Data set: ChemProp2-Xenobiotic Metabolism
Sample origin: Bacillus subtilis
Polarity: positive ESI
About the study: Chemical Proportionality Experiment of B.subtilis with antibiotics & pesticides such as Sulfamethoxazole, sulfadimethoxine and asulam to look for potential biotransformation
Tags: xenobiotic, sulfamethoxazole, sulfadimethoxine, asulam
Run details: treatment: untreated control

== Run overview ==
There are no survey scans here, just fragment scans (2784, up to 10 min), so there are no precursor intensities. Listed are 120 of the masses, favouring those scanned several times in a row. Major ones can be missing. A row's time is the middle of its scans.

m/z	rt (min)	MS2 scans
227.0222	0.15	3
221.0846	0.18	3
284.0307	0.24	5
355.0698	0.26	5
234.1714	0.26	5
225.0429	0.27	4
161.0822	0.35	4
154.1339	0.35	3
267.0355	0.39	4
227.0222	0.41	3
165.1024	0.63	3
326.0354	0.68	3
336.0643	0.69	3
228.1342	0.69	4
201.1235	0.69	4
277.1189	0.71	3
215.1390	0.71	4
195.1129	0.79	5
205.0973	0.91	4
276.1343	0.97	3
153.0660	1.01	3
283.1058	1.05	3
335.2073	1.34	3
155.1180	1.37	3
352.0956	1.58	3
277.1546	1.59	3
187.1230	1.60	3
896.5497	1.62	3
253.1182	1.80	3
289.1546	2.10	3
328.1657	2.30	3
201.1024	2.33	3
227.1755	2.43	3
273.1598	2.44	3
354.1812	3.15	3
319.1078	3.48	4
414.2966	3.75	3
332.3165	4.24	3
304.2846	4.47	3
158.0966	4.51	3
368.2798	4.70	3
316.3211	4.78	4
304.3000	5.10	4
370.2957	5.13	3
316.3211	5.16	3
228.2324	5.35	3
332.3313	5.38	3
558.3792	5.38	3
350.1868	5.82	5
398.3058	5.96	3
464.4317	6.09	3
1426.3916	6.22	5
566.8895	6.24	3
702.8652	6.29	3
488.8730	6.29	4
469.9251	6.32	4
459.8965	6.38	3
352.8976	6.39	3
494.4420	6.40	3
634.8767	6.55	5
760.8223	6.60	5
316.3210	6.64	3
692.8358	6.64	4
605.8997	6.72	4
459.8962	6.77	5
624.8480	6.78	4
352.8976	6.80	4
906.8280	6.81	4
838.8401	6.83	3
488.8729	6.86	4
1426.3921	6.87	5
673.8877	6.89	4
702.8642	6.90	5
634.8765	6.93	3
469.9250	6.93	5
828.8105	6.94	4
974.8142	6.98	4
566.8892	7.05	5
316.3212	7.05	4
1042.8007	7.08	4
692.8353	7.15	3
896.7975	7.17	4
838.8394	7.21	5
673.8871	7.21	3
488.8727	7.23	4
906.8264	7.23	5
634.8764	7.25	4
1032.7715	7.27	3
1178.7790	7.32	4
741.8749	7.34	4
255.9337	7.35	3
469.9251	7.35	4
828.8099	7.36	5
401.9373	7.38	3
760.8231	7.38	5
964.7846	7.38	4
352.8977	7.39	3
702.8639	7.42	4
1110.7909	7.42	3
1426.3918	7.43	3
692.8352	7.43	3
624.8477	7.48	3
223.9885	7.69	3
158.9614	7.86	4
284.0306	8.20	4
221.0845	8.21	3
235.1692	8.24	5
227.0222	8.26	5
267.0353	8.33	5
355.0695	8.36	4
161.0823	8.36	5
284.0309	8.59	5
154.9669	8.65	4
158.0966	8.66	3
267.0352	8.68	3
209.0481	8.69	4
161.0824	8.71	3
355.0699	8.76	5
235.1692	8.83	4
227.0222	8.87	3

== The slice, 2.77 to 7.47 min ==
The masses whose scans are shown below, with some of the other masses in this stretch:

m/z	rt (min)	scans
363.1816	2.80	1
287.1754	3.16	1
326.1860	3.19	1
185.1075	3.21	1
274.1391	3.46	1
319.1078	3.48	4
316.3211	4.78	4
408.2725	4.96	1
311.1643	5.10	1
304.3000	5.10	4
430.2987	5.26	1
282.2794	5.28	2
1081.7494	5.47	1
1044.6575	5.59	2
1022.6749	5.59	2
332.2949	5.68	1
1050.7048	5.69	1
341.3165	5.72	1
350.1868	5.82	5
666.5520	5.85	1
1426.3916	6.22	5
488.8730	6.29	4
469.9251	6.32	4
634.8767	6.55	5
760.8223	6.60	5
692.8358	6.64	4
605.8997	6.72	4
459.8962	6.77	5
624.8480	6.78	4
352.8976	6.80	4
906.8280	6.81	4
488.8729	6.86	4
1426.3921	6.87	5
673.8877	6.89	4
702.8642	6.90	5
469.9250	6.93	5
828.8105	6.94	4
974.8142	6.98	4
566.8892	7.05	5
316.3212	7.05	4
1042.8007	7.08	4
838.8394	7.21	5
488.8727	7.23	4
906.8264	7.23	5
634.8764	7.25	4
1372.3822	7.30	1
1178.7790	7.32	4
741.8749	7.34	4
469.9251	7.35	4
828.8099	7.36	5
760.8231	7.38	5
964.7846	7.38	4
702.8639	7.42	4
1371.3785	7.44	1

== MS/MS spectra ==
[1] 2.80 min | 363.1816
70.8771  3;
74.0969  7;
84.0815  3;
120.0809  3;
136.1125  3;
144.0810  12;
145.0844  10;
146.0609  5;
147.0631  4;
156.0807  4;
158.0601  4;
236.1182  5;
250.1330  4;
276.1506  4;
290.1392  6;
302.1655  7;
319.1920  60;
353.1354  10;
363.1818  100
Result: Tentative composition C21H23N4O2+. This ion alone may not settle the call. Estimated probability 0.74.
Annotated peaks: 74.0969 = C4H12N+; 84.0815 = C5H10N+; 120.0809 = C8H10N+; 136.1125 = C9H14N+; 144.0810 = C10H10N+; 146.0609 = C9H8NO+; 156.0807 = C11H10N+; 158.0601 = C10H8NO+; 236.1182 = C15H14N3+; 276.1506 = C18H18N3+ (loss of C3H5NO2); 302.1655 = C20H20N3+ (loss of CH3NO2); 319.1920 = C20H23N4+ (loss of CO2); 363.1818 = C21H23N4O2+ (precursor)

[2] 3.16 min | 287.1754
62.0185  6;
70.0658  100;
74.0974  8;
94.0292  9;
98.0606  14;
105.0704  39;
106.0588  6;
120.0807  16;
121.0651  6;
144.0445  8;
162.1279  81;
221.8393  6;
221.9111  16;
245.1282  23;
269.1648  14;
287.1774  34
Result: Likely formula C17H22N2O2 ([M+H]+, ion C17H23N2O2+). Estimated probability 0.86.
Annotated peaks: 70.0658 = C4H8N+; 74.0974 = C4H12N+; 94.0292 = C5H4NO+; 98.0606 = C5H8NO+; 105.0704 = C8H9+; 120.0807 = C8H10N+; 121.0651 = C8H9O+; 144.0445 = C9H6NO+; 162.1279 = C11H16N+; 245.1282 = C14H17N2O2+ (loss of C3H6); 269.1648 = C17H21N2O+ (loss of H2O); 287.1774 = C17H23N2O2+ (precursor)

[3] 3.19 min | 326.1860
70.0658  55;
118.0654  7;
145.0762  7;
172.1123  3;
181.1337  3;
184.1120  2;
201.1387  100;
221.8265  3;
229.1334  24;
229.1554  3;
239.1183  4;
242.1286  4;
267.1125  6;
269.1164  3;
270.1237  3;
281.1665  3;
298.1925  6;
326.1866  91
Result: Likely formula C19H23N3O2 ([M+H]+, ion C19H24N3O2+). Estimated probability 0.74.
Possible structures for C19H23N3O2 [M+H]+ (probability): 0.13 CC(C)CC1(c2c[nH]c3ccccc23)NC(=O)C2CCCN2C1=O; 0.87 something else
Annotated peaks: 70.0658 = C4H8N+; 118.0654 = C8H8N+; 145.0762 = C9H9N2+; 201.1387 = C13H17N2+; 229.1334 = C14H17N2O+ (loss of C5H7NO); 242.1286 = C14H16N3O+ (loss of C5H8O); 267.1125 = C16H15N2O2+ (loss of C3H9N); 298.1925 = C18H24N3O+ (loss of CO); 326.1866 = C19H24N3O2+ (precursor)

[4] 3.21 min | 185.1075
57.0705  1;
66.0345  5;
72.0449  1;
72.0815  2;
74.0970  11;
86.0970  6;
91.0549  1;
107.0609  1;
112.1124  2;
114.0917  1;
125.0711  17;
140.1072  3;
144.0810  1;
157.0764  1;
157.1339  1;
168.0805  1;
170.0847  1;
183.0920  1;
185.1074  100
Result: Likely formula C12H12N2 ([M+H]+, ion C12H13N2+).

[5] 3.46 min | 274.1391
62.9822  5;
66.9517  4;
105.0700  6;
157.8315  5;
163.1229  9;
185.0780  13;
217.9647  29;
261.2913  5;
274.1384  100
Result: Low-mass fragments fit 163.1229 C10H15N2+, 105.0700 C8H9+.

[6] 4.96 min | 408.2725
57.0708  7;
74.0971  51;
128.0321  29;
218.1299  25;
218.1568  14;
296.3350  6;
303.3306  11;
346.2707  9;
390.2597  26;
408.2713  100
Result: Likely formula C21H39NO5 ([M+Na]+, ion C21H39NNaO5+). Estimated probability 0.92. Likely class: Carboxylic acids and derivatives. This ion alone may not settle the call.
Annotated peaks: 57.0708 = C4H9+; 74.0971 = C4H12N+; 128.0321 = C3H7NNaO3+; 218.1299 = C14H18O2+•; 408.2713 = C21H39NNaO5+ (precursor)

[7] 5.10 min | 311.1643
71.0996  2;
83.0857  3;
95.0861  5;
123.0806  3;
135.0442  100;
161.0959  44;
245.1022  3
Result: Best structure, with high confidence: Avobenzone, COc1ccc(C(=O)CC(=O)c2ccc(C(C)(C)C)cc2)cc1 (C20H22O3, [M+H]+). Estimated probability 0.95.
Possible structures for C20H22O3 [M+H]+ (probability): 0.95 Avobenzone, COc1ccc(C(=O)CC(=O)c2ccc(C(C)(C)C)cc2)cc1; 0.05 something else
Annotated peaks: 95.0861 = C7H11+; 135.0442 = C8H7O2+ methylenedioxybenzyl or methoxybenzoyl; 161.0959 = C11H13O+

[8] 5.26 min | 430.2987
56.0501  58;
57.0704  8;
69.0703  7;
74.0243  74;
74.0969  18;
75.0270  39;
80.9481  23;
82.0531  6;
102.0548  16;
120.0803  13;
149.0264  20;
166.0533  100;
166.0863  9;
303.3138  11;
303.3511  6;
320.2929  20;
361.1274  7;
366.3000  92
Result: Likely formula C23H43NO4S ([M+H]+, ion C23H44NO4S+). Estimated probability 0.97.
Annotated peaks: 56.0501 = C3H6N+; 57.0704 = C4H9+; 69.0703 = C5H9+; 74.0243 = C2H4NO2+; 74.0969 = C4H12N+; 75.0270 = C3H7S+; 102.0548 = C4H8NO2+; 120.0803 = C8H10N+; 166.0533 = C5H12NO3S+; 166.0863 = C9H12NO2+; 366.3000 = C22H40NO3+ (loss of CH4OS)

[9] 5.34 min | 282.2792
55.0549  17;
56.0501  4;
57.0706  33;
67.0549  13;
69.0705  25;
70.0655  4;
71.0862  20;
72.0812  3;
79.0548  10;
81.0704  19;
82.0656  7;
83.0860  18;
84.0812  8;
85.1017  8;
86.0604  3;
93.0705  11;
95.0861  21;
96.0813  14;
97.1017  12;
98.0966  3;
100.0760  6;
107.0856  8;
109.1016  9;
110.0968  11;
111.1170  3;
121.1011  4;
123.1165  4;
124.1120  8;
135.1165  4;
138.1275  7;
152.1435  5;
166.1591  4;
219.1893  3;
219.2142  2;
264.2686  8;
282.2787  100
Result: Composition C18H36NO+; not identified further. Estimated probability 1.00.
Annotated peaks: 55.0549 = C4H7+; 56.0501 = C3H6N+; 57.0706 = C4H9+; 67.0549 = C5H7+; 69.0705 = C5H9+; 70.0655 = C4H8N+; 71.0862 = C5H11+; 72.0812 = C4H10N+; 79.0548 = C6H7+; 81.0704 = C6H9+; 82.0656 = C5H8N+; 83.0860 = C6H11+; 84.0812 = C5H10N+; 85.1017 = C6H13+; 86.0604 = C4H8NO+; 93.0705 = C7H9+; 95.0861 = C7H11+; 96.0813 = C6H10N+; 97.1017 = C7H13+; 98.0966 = C6H12N+; 100.0760 = C5H10NO+; 107.0856 = C8H11+; 109.1016 = C8H13+; 110.0968 = C7H12N+; 111.1170 = C8H15+; 121.1011 = C9H13+; 123.1165 = C9H15+; 124.1120 = C8H14N+; 135.1165 = C10H15+; 138.1275 = C9H16N+; 152.1435 = C10H18N+; 166.1591 = C11H20N+; 264.2686 = C18H34N+ (loss of H2O); 282.2787 = C18H36NO+ (precursor)

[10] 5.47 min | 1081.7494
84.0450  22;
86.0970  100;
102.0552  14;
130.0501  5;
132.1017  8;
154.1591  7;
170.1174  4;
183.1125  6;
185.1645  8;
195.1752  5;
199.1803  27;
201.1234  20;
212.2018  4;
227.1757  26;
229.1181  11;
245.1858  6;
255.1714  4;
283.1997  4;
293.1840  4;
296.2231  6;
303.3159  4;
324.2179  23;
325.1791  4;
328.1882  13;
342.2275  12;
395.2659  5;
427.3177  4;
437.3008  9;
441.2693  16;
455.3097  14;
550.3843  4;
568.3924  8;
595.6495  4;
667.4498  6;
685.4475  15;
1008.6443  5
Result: Likely formula C55H97N7O13 ([M+NH4]+, ion C55H101N8O13+). Estimated probability 0.94.
Annotated peaks: 84.0450 = C4H6NO+; 86.0970 = C5H12N+; 102.0552 = C4H8NO2+; 130.0501 = C5H8NO3+; 132.1017 = C6H14NO2+; 154.1591 = C10H20N+; 170.1174 = C9H16NO2+; 183.1125 = C9H15N2O2+; 185.1645 = C10H21N2O+; 195.1752 = C13H23O+; 199.1803 = C11H23N2O+; 201.1234 = C9H17N2O3+; 212.2018 = C13H26NO+; 227.1757 = C12H23N2O2+; 229.1181 = C10H17N2O4+; 245.1858 = C12H25N2O3+; 283.1997 = C11H23N8O+; 296.2231 = C17H30NO3+; 342.2275 = C18H32NO5+; 441.2693 = C20H41O10+

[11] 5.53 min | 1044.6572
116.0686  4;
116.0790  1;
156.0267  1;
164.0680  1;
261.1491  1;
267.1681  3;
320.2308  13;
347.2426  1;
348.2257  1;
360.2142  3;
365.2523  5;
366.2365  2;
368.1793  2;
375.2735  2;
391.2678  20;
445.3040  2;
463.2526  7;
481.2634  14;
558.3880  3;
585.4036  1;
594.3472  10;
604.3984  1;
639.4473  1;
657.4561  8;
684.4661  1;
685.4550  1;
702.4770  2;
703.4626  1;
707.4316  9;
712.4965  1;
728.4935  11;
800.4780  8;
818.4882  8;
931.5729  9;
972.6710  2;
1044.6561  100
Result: Putatively Surfactin B (C52H91N7O13, [M+Na]+): CC(C)CCCCCCCCC1CC(=O)NC(CCC(=O)O)C(=O)NC(CC(C)C)C(=O)NC(CC(C)C)C(=O)NC(C(C)C)C(=O)NC(CC(=O)O)C(=O)NC(CC(C)C)C(=O)NC(CC(C)C)C(=O)O1 Chain, branch and double-bond positions are not determined.
Annotated peaks: 267.1681 = C12H24N2NaO3+; 366.2365 = C17H33N3NaO4+; 375.2735 = C19H36N4NaO2+; 931.5729 = C46H80N6NaO12+; 1044.6561 = C52H91N7NaO13+ (precursor)

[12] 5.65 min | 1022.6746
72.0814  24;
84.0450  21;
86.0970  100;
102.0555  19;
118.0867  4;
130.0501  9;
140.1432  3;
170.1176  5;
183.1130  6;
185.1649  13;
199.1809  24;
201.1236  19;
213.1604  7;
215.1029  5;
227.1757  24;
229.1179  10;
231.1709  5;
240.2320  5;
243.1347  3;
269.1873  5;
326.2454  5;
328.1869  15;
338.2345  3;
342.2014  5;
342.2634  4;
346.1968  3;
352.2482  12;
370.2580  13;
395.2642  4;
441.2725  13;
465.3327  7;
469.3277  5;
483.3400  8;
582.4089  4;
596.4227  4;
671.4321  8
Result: Appears at about the same time as scan 11, and together they fit one molecule, C52H91N7O13, as [M+Na]+ there and [M+H]+ here. That would make the ion C52H92N7O13+.
Possible structures for C52H91N7O13 [M+H]+ (probability): 0.44 CC(C)CCCCCCCCCC1CC(=O)NC(CCC(=O)O)C(=O)NC(CC(C)C)C(=O)NC(CC(C)C)C(=O)NC(C(C)C)C(=O)NC(CC(=O)O)C(=O)NC(CC(C)C)C(=O)NC(C(C)C)C(=O)O1; 0.12 CCC(C)CCCCCCCCC1CC(=O)NC(CCC(=O)O)C(=O)NC(CC(C)C)C(=O)NC(CC(C)C)C(=O)NC(C(C)C)C(=O)NC(CC(=O)O)C(=O)NC(CC(C)C)C(=O)NC(C(C)C)C(=O)O1; 0.04 CCCCCCCCCCCCCC1OC(=O)C(CC(C)C)NC(=O)C(CC(C)C)NC(=O)C(CC(=O)O)NC(=O)C(C(C)C)NC(=O)C(CC(C)C)NC(=O)C(C(C)C)NC(=O)C(CCC(=O)O)NC1=O; 0.40 something else
Annotated peaks: 72.0814 = C4H10N+; 84.0450 = C4H6NO+; 86.0970 = C5H12N+; 102.0555 = C4H8NO2+; 130.0501 = C5H8NO3+; 170.1176 = C9H16NO2+; 183.1130 = C9H15N2O2+; 185.1649 = C10H21N2O+; 199.1809 = C11H23N2O+; 201.1236 = C9H17N2O3+; 213.1604 = C11H21N2O2+; 215.1029 = C9H15N2O4+; 227.1757 = C12H23N2O2+; 229.1179 = C10H17N2O4+; 231.1709 = C11H23N2O3+; 240.2320 = C15H30NO+; 269.1873 = C14H25N2O3+; 328.1869 = C15H26N3O5+; 352.2482 = C20H34NO4+; 370.2580 = C18H34N4O4+•; 441.2725 = C21H37N4O6+; 465.3327 = C26H45N2O5+; 469.3277 = C25H45N2O6+; 483.3400 = C21H47N4O8+; 596.4227 = C27H58N5O9+

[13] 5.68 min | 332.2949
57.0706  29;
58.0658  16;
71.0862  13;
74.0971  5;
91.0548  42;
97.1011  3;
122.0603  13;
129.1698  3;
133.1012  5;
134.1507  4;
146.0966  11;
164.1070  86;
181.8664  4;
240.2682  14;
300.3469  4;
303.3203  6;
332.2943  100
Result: Composition C22H38NO+; not identified further. Estimated probability 0.99.
Possible structures (probability): 0.28 dodecyl-dimethyl-phenacylazanium, CCCCCCCCCCCC[N+](C)(C)CC(=O)c1ccccc1 as [M]+; 0.03 CCCCCCCCCCCCNC(=O)c1ccc(CCC)cc1 as [M+H]+ (in silico); 0.69 something else
Annotated peaks: 57.0706 = C4H9+; 58.0658 = C3H8N+; 71.0862 = C5H11+; 74.0971 = C4H12N+; 91.0548 = C7H7+; 97.1011 = C7H13+; 122.0603 = C7H8NO+; 133.1012 = C10H13+; 146.0966 = C10H12N+; 164.1070 = C10H14NO+; 240.2682 = C16H34N+ (loss of C6H4O); 332.2943 = C22H38NO+ (precursor)

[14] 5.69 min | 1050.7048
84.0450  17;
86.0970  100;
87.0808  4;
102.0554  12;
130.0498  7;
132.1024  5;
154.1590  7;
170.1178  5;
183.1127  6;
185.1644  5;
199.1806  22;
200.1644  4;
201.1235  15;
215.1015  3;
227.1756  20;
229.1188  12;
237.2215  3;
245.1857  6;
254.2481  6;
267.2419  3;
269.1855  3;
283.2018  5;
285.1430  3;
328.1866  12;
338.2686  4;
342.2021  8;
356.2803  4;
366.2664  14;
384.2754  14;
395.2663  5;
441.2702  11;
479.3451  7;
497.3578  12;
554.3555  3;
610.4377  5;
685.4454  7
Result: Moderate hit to Surfactin D, CC(C)CCCCCCCCCCC1CC(=O)NC(CCC(=O)O)C(=O)NC(CC(C)C)C(=O)NC(CC(C)C)C(=O)NC(C(C)C)C(=O)NC(CC(=O)O)C(=O)NC(CC(C)C)C(=O)NC(CC(C)C)C(=O)O1; C54H95N7O13 as [M+H]+. The formula is firmer than the structure. The spectrum does not place double bonds or branches.
Annotated peaks: 84.0450 = C4H6NO+; 86.0970 = C5H12N+; 102.0554 = C4H8NO2+; 130.0498 = C5H8NO3+; 132.1024 = C6H14NO2+; 154.1590 = C10H20N+; 170.1178 = C9H16NO2+; 183.1127 = C9H15N2O2+; 185.1644 = C10H21N2O+; 199.1806 = C11H23N2O+; 200.1644 = C11H22NO2+; 201.1235 = C9H17N2O3+; 227.1756 = C12H23N2O2+; 229.1188 = C10H17N2O4+; 237.2215 = C16H29O+; 245.1857 = C12H25N2O3+; 254.2481 = C16H32NO+; 283.2018 = C15H27N2O3+; 328.1866 = C15H26N3O5+; 342.2021 = C16H28N3O5+; 366.2664 = C22H32N5+; 441.2702 = C20H41O10+; 479.3451 = C22H47N4O7+; 685.4454 = C39H61N2O8+

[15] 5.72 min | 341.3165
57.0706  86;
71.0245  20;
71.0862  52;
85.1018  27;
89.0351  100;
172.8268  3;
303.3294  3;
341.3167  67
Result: Likely formula C20H40N2O2 ([M+H]+, ion C20H41N2O2+). Estimated probability 0.95.
Annotated peaks: 57.0706 = C4H9+; 71.0245 = C2H3N2O+; 71.0862 = C5H11+; 85.1018 = C6H13+; 89.0351 = C2H5N2O2+; 341.3167 = C20H41N2O2+ (precursor)

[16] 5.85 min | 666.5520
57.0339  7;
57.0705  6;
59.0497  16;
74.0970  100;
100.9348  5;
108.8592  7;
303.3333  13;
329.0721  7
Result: Candidate ion formulas, none certain: C36H76NO9+ 0.71. Under C36H76NO9+: peaks explained: 59.0497 C3H7O+, 57.0705 C4H9+, 57.0339 C3H5O+.

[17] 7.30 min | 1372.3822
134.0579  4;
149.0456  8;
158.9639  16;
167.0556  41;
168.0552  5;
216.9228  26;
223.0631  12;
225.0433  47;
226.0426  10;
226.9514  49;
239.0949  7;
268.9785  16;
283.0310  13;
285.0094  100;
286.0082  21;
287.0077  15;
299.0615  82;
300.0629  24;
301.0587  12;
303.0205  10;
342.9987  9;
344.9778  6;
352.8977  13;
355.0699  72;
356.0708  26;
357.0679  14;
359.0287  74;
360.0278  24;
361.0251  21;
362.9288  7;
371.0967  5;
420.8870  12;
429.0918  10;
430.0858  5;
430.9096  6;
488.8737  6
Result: Reads as siloxane background ion. Estimated probability 0.95.

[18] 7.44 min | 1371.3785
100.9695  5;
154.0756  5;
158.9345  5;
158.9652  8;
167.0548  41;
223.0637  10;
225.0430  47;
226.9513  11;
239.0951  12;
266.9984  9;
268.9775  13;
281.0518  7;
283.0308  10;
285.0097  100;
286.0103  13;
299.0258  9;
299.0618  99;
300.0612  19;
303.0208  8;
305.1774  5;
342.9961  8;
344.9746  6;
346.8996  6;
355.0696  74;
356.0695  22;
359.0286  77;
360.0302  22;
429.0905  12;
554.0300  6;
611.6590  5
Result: Reads as siloxane background ion. Estimated probability 0.95.

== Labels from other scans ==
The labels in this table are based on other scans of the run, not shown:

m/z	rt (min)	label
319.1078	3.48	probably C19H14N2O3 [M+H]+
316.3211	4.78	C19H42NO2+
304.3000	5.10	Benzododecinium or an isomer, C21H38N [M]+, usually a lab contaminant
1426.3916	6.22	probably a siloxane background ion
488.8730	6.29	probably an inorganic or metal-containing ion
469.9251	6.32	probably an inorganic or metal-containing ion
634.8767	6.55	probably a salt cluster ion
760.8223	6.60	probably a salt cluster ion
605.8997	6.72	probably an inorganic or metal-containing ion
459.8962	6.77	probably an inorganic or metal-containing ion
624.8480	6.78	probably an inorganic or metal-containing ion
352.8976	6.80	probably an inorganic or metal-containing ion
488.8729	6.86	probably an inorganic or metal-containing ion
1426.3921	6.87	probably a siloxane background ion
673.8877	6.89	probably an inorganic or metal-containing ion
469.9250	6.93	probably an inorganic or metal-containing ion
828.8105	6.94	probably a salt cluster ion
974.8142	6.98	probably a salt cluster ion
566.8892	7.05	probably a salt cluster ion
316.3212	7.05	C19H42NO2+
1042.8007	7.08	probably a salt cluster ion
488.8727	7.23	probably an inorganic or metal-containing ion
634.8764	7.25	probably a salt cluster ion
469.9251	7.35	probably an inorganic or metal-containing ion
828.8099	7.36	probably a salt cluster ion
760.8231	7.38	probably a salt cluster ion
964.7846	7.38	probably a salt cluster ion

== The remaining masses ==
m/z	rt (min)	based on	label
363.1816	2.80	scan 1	tentatively C21H23N4O2+
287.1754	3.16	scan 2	probably C17H22N2O2 [M+H]+
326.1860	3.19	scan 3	probably C19H23N3O2 [M+H]+
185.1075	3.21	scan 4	probably C12H12N2 [M+H]+
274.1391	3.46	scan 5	not assigned
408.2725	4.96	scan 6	probably C21H39NO5 [M+Na]+
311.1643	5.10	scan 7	Avobenzone, C20H22O3 [M+H]+
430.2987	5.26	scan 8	probably C23H43NO4S [M+H]+
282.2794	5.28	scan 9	C18H36NO+
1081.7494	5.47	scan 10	probably C55H97N7O13 [M+NH4]+
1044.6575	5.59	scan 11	putatively Surfactin B or an isomer, C52H91N7O13 [M+Na]+
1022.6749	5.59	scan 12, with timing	probably [M+H]+ of the molecule that gives 1044.6575 (putatively Surfactin B or an isomer)
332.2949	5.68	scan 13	C22H38NO+
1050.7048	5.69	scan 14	tentatively Surfactin D or an isomer, C54H95N7O13 [M+H]+
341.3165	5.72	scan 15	probably C20H40N2O2 [M+H]+
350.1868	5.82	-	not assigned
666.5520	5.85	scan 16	not assigned
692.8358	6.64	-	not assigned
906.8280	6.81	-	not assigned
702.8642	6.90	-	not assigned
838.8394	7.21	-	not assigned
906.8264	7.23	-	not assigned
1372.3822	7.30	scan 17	probably a siloxane background ion
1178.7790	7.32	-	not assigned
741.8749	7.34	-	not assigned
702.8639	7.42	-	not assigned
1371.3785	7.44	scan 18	probably a siloxane background ion

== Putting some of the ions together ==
- At 5.59 min, 2 masses probably come from one molecule, putatively Surfactin B or an isomer (C52H91N7O13): 1044.6575 [M+Na]+ and 1022.6749 [M+H]+.